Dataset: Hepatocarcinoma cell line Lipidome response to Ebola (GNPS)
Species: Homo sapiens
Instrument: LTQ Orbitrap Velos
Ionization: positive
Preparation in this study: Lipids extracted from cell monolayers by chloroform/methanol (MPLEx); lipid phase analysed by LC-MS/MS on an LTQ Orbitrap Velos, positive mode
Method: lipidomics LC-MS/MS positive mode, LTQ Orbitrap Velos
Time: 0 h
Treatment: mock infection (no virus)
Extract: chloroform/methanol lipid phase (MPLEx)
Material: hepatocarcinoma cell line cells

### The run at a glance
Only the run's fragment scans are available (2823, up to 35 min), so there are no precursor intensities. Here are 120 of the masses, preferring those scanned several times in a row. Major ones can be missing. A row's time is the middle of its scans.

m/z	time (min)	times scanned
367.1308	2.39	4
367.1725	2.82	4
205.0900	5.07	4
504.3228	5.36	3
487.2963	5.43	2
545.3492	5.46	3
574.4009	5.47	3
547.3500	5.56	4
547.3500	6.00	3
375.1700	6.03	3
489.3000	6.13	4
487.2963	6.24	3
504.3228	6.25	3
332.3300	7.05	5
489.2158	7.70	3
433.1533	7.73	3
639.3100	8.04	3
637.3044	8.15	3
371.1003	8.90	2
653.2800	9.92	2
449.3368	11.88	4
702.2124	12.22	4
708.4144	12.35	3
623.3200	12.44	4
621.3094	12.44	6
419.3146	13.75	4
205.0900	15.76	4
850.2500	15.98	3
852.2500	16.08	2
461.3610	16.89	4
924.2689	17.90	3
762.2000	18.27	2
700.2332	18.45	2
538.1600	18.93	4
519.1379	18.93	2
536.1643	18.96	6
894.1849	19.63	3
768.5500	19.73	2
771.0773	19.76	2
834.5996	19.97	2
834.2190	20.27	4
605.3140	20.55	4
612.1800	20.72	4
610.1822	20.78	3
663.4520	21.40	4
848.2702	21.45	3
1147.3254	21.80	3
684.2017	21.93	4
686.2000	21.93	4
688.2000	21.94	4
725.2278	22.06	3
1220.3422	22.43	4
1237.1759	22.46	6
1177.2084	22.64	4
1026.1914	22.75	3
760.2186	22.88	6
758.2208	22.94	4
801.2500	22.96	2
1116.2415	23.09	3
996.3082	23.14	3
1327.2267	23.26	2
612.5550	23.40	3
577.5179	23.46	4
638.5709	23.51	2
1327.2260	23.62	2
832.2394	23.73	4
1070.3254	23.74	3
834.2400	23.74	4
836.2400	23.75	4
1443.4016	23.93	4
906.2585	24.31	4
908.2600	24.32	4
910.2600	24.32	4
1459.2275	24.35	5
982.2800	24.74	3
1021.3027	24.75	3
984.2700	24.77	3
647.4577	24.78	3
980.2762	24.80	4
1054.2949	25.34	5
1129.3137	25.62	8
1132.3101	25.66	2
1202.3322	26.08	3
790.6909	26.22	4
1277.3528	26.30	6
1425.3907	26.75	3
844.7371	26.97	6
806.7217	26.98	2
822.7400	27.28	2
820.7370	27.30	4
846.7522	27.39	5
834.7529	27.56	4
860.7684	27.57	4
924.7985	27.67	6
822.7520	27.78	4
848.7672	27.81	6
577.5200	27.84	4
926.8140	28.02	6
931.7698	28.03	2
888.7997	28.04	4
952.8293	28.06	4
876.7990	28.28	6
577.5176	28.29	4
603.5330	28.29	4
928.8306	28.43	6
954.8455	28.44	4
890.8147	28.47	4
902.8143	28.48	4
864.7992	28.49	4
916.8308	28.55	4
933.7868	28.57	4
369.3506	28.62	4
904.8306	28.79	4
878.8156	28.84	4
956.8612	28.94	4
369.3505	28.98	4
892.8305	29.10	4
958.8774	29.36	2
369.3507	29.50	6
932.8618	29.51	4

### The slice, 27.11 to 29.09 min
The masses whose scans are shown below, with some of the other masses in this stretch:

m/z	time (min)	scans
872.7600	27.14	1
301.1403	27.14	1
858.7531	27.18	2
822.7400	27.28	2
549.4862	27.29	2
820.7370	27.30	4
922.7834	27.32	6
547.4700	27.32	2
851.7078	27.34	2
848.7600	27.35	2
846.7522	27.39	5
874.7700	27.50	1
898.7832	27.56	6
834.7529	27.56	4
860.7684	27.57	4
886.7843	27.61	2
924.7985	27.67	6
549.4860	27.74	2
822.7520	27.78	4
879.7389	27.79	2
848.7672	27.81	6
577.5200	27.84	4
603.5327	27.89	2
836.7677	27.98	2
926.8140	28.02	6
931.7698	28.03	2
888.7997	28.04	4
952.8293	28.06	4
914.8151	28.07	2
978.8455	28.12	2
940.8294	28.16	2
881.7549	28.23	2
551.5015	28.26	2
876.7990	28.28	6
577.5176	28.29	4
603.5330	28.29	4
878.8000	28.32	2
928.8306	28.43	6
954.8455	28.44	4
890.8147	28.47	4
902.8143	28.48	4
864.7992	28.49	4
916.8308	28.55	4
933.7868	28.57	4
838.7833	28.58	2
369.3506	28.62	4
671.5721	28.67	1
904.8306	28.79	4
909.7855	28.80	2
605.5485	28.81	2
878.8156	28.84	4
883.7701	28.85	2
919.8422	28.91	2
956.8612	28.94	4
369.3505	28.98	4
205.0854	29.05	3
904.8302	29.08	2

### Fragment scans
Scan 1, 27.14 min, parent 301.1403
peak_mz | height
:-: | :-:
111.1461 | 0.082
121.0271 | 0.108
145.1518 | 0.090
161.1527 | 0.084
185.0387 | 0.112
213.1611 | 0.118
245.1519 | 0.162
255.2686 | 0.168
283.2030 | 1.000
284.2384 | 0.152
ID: The ion is C16H22NaO4+. Another ion of the same compound would help confirm this. Much of the strong signal is not assigned to this ion.

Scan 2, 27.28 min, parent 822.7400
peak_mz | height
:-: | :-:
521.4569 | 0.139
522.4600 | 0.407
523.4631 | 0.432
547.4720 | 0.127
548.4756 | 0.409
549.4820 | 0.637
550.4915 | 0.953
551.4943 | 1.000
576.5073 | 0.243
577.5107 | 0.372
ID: Formula: undetermined. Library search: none.

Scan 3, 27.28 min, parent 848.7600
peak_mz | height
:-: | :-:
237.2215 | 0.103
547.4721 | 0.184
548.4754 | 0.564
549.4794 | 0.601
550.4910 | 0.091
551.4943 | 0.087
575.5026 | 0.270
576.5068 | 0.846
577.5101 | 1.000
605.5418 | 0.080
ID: Tentative composition C53H100NO6+. The selected precursor is its M+2 isotope peak.

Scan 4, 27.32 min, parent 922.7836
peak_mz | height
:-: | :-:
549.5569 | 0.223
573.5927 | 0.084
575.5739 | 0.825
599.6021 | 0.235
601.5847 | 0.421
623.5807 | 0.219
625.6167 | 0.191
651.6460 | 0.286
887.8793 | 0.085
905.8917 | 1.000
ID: Tentative composition C59H104NO6+.

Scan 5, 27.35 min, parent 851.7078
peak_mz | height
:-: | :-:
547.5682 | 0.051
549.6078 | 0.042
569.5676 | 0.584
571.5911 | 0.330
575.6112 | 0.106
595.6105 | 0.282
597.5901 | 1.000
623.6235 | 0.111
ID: The ion is C53H96NaO6+. This scan alone may not settle the call.

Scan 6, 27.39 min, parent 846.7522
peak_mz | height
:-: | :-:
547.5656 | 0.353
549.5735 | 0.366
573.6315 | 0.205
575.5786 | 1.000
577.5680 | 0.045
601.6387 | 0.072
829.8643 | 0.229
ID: Tentative composition C53H100NO6+. This scan alone may not settle the call.

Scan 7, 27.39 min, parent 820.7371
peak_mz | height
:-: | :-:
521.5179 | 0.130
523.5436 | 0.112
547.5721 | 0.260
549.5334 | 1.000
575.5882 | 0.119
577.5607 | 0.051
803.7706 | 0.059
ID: Tentative composition C51H98NO6+.

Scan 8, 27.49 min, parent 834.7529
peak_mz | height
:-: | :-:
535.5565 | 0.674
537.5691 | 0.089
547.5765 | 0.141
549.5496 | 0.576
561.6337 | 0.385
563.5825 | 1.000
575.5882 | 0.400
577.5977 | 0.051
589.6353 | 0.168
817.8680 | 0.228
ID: The ion is C52H100NO6+. This scan alone may not settle the call.

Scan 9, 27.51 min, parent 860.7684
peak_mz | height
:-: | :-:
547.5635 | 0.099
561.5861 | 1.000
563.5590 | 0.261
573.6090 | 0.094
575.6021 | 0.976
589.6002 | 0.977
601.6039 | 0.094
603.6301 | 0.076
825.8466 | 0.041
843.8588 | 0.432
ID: Tentative composition C54H102NO6+. This scan alone may not settle the call.

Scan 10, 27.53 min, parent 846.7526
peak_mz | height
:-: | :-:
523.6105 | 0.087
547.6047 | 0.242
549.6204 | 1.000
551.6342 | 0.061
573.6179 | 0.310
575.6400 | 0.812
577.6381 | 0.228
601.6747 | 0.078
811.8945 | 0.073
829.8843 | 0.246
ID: Tentative composition C53H100NO6+.

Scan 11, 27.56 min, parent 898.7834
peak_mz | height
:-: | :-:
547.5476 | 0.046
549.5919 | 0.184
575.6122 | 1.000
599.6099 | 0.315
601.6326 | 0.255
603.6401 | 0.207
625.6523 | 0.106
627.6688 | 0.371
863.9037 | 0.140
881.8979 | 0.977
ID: Tentative composition C57H104NO6+.

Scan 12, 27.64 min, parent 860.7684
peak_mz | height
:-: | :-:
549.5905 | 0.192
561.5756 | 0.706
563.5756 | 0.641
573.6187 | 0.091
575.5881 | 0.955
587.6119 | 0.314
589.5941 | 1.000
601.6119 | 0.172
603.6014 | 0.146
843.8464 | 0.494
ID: Tentative composition C54H102NO6+.

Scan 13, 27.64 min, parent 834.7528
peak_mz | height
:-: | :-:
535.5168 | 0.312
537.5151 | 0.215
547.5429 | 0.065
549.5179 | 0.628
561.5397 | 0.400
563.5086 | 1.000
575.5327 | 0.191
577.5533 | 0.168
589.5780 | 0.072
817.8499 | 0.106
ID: The ion is C52H100NO6+. This scan alone may not settle the call.

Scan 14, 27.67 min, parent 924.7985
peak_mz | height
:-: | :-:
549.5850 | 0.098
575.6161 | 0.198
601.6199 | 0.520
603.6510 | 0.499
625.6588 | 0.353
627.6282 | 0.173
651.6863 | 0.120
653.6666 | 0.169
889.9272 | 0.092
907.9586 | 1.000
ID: Tentative composition C59H106NO6+.

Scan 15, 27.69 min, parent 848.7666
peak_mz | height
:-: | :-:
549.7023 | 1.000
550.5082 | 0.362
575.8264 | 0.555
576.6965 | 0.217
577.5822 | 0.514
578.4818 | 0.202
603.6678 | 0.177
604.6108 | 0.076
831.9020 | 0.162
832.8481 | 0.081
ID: Tentative composition C53H102NO6+. This scan alone may not settle the call.

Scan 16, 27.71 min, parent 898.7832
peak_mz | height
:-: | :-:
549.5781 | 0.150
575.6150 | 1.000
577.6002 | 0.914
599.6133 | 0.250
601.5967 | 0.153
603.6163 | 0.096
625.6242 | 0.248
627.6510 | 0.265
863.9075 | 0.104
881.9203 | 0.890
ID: Tentative composition C57H104NO6+.

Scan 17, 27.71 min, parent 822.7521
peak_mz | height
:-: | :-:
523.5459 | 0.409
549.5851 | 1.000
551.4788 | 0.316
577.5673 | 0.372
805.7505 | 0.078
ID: Tentative composition C51H100NO6+. This scan alone may not settle the call. Estimated probability 0.69.
Assigned peaks:
523.5459 C35H71O2+

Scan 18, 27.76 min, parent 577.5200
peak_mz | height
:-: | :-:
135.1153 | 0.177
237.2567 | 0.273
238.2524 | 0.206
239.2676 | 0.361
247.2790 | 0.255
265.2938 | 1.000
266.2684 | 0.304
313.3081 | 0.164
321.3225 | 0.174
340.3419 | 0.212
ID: The ion is C37H69O4+. This scan alone may not settle the call. Much of the strong signal is not assigned to this ion.

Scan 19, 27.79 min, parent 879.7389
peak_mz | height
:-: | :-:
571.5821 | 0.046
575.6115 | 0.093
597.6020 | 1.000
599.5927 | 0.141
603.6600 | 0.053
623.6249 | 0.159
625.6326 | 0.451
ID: The ion is C55H100NaO6+. This scan alone may not settle the call.

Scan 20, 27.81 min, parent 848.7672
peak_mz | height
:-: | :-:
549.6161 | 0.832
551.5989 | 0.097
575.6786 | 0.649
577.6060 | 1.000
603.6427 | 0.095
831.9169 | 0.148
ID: Tentative composition C53H102NO6+. This scan alone may not settle the call.

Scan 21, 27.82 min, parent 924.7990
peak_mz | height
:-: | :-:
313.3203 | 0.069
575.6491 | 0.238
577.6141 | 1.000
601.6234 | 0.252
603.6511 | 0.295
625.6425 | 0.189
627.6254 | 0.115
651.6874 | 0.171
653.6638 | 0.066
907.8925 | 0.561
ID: Tentative composition C59H106NO6+.

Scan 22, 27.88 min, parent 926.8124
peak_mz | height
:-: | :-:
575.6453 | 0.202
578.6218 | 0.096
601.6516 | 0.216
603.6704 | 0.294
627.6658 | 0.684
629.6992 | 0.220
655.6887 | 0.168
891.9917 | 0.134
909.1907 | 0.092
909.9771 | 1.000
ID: Tentative composition C59H108NO6+. This scan alone may not settle the call.

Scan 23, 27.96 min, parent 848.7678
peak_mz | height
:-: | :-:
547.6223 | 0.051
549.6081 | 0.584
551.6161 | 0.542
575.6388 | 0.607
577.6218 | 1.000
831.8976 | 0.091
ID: Tentative composition C53H102NO6+. This scan alone may not settle the call.

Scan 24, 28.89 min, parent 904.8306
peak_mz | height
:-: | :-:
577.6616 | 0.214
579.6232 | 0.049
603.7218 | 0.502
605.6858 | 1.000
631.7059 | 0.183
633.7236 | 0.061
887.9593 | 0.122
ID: Tentative composition C57H110NO6+.

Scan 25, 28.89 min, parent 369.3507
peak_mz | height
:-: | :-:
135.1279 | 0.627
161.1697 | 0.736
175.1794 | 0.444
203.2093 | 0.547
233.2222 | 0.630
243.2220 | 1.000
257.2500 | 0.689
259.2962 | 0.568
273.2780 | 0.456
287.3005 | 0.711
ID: Tentative composition C27H45+. This scan alone may not settle the call. Much of the strong signal is not assigned to this ion.

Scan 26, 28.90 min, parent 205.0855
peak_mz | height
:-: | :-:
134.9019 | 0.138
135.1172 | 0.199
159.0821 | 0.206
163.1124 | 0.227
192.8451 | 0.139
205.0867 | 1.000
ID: Tentative composition C12H13O3+. This scan alone may not settle the call.

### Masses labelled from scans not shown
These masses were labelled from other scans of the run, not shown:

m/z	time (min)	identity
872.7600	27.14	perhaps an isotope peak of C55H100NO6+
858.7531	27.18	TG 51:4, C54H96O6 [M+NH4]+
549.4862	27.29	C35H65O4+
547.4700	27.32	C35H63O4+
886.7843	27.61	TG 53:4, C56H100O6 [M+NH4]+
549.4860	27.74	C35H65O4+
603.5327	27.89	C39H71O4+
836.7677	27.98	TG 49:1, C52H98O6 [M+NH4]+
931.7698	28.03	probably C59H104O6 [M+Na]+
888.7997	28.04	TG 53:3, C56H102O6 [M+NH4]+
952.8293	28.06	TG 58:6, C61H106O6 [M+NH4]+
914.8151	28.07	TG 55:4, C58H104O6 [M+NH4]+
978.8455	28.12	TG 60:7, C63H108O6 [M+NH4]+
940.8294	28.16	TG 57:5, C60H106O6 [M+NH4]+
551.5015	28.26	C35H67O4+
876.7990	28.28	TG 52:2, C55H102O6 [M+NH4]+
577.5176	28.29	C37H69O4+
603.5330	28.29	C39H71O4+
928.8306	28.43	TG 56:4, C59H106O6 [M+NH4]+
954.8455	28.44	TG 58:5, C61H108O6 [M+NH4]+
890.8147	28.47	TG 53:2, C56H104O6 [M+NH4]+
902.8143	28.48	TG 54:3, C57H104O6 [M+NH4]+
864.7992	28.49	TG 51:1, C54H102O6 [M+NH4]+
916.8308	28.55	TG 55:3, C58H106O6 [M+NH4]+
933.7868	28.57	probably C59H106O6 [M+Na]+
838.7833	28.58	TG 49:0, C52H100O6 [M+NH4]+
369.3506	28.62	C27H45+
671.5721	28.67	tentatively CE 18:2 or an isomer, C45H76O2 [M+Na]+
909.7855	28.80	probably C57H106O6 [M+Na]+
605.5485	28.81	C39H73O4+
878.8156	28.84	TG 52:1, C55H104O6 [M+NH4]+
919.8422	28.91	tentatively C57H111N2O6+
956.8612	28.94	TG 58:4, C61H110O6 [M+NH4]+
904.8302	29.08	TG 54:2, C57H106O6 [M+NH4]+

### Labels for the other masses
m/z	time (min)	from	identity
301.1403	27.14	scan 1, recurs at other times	probably C16H22NaO4+ (the spectrum may be mixed) (perhaps background, or a peak's tail)
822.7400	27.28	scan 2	not assigned
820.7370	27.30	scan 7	tentatively C51H98NO6+
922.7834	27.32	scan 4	tentatively C59H104NO6+
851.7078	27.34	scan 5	probably C53H96NaO6+
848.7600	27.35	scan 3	perhaps an isotope peak of C53H100NO6+
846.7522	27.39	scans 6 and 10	tentatively C53H100NO6+
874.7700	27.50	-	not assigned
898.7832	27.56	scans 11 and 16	tentatively C57H104NO6+
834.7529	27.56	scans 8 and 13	probably C52H100NO6+
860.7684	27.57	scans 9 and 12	tentatively C54H102NO6+
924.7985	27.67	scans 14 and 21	tentatively C59H106NO6+
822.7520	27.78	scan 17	tentatively C51H100NO6+
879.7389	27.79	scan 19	probably C55H100NaO6+
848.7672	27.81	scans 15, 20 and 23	tentatively C53H102NO6+
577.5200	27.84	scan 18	probably C37H69O4+ (the spectrum may be mixed)
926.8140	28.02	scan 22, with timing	probably [M+NH4]+ of the molecule that gives 931.7698 (C59H104O6)
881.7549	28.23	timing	probably [M+Na]+ of the molecule that gives 876.7990 (TG 52:2)
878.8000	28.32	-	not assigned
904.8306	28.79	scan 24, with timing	probably [M+NH4]+ of the molecule that gives 909.7855 (C57H106O6)
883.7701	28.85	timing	probably [M+Na]+ of the molecule that gives 878.8156 (TG 52:1)
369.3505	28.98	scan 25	tentatively C27H45+ (the spectrum may be mixed)
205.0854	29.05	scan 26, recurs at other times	tentatively C12H13O3+ (perhaps background, or a peak's tail)

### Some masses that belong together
- At 28.03 min, 2 masses probably come from one molecule, C59H104O6: 931.7698 [M+Na]+ and 926.8140 [M+NH4]+.
- At 28.28 min, 2 masses probably come from one molecule, TG 52:2 (C55H102O6): 876.7990 [M+NH4]+ and 881.7549 [M+Na]+.
- At 28.80 min, 2 masses probably come from one molecule, C57H106O6: 909.7855 [M+Na]+ and 904.8306 [M+NH4]+.
- At 28.84 min, 2 masses probably come from one molecule, TG 52:1 (C55H104O6): 878.8156 [M+NH4]+ and 883.7701 [M+Na]+.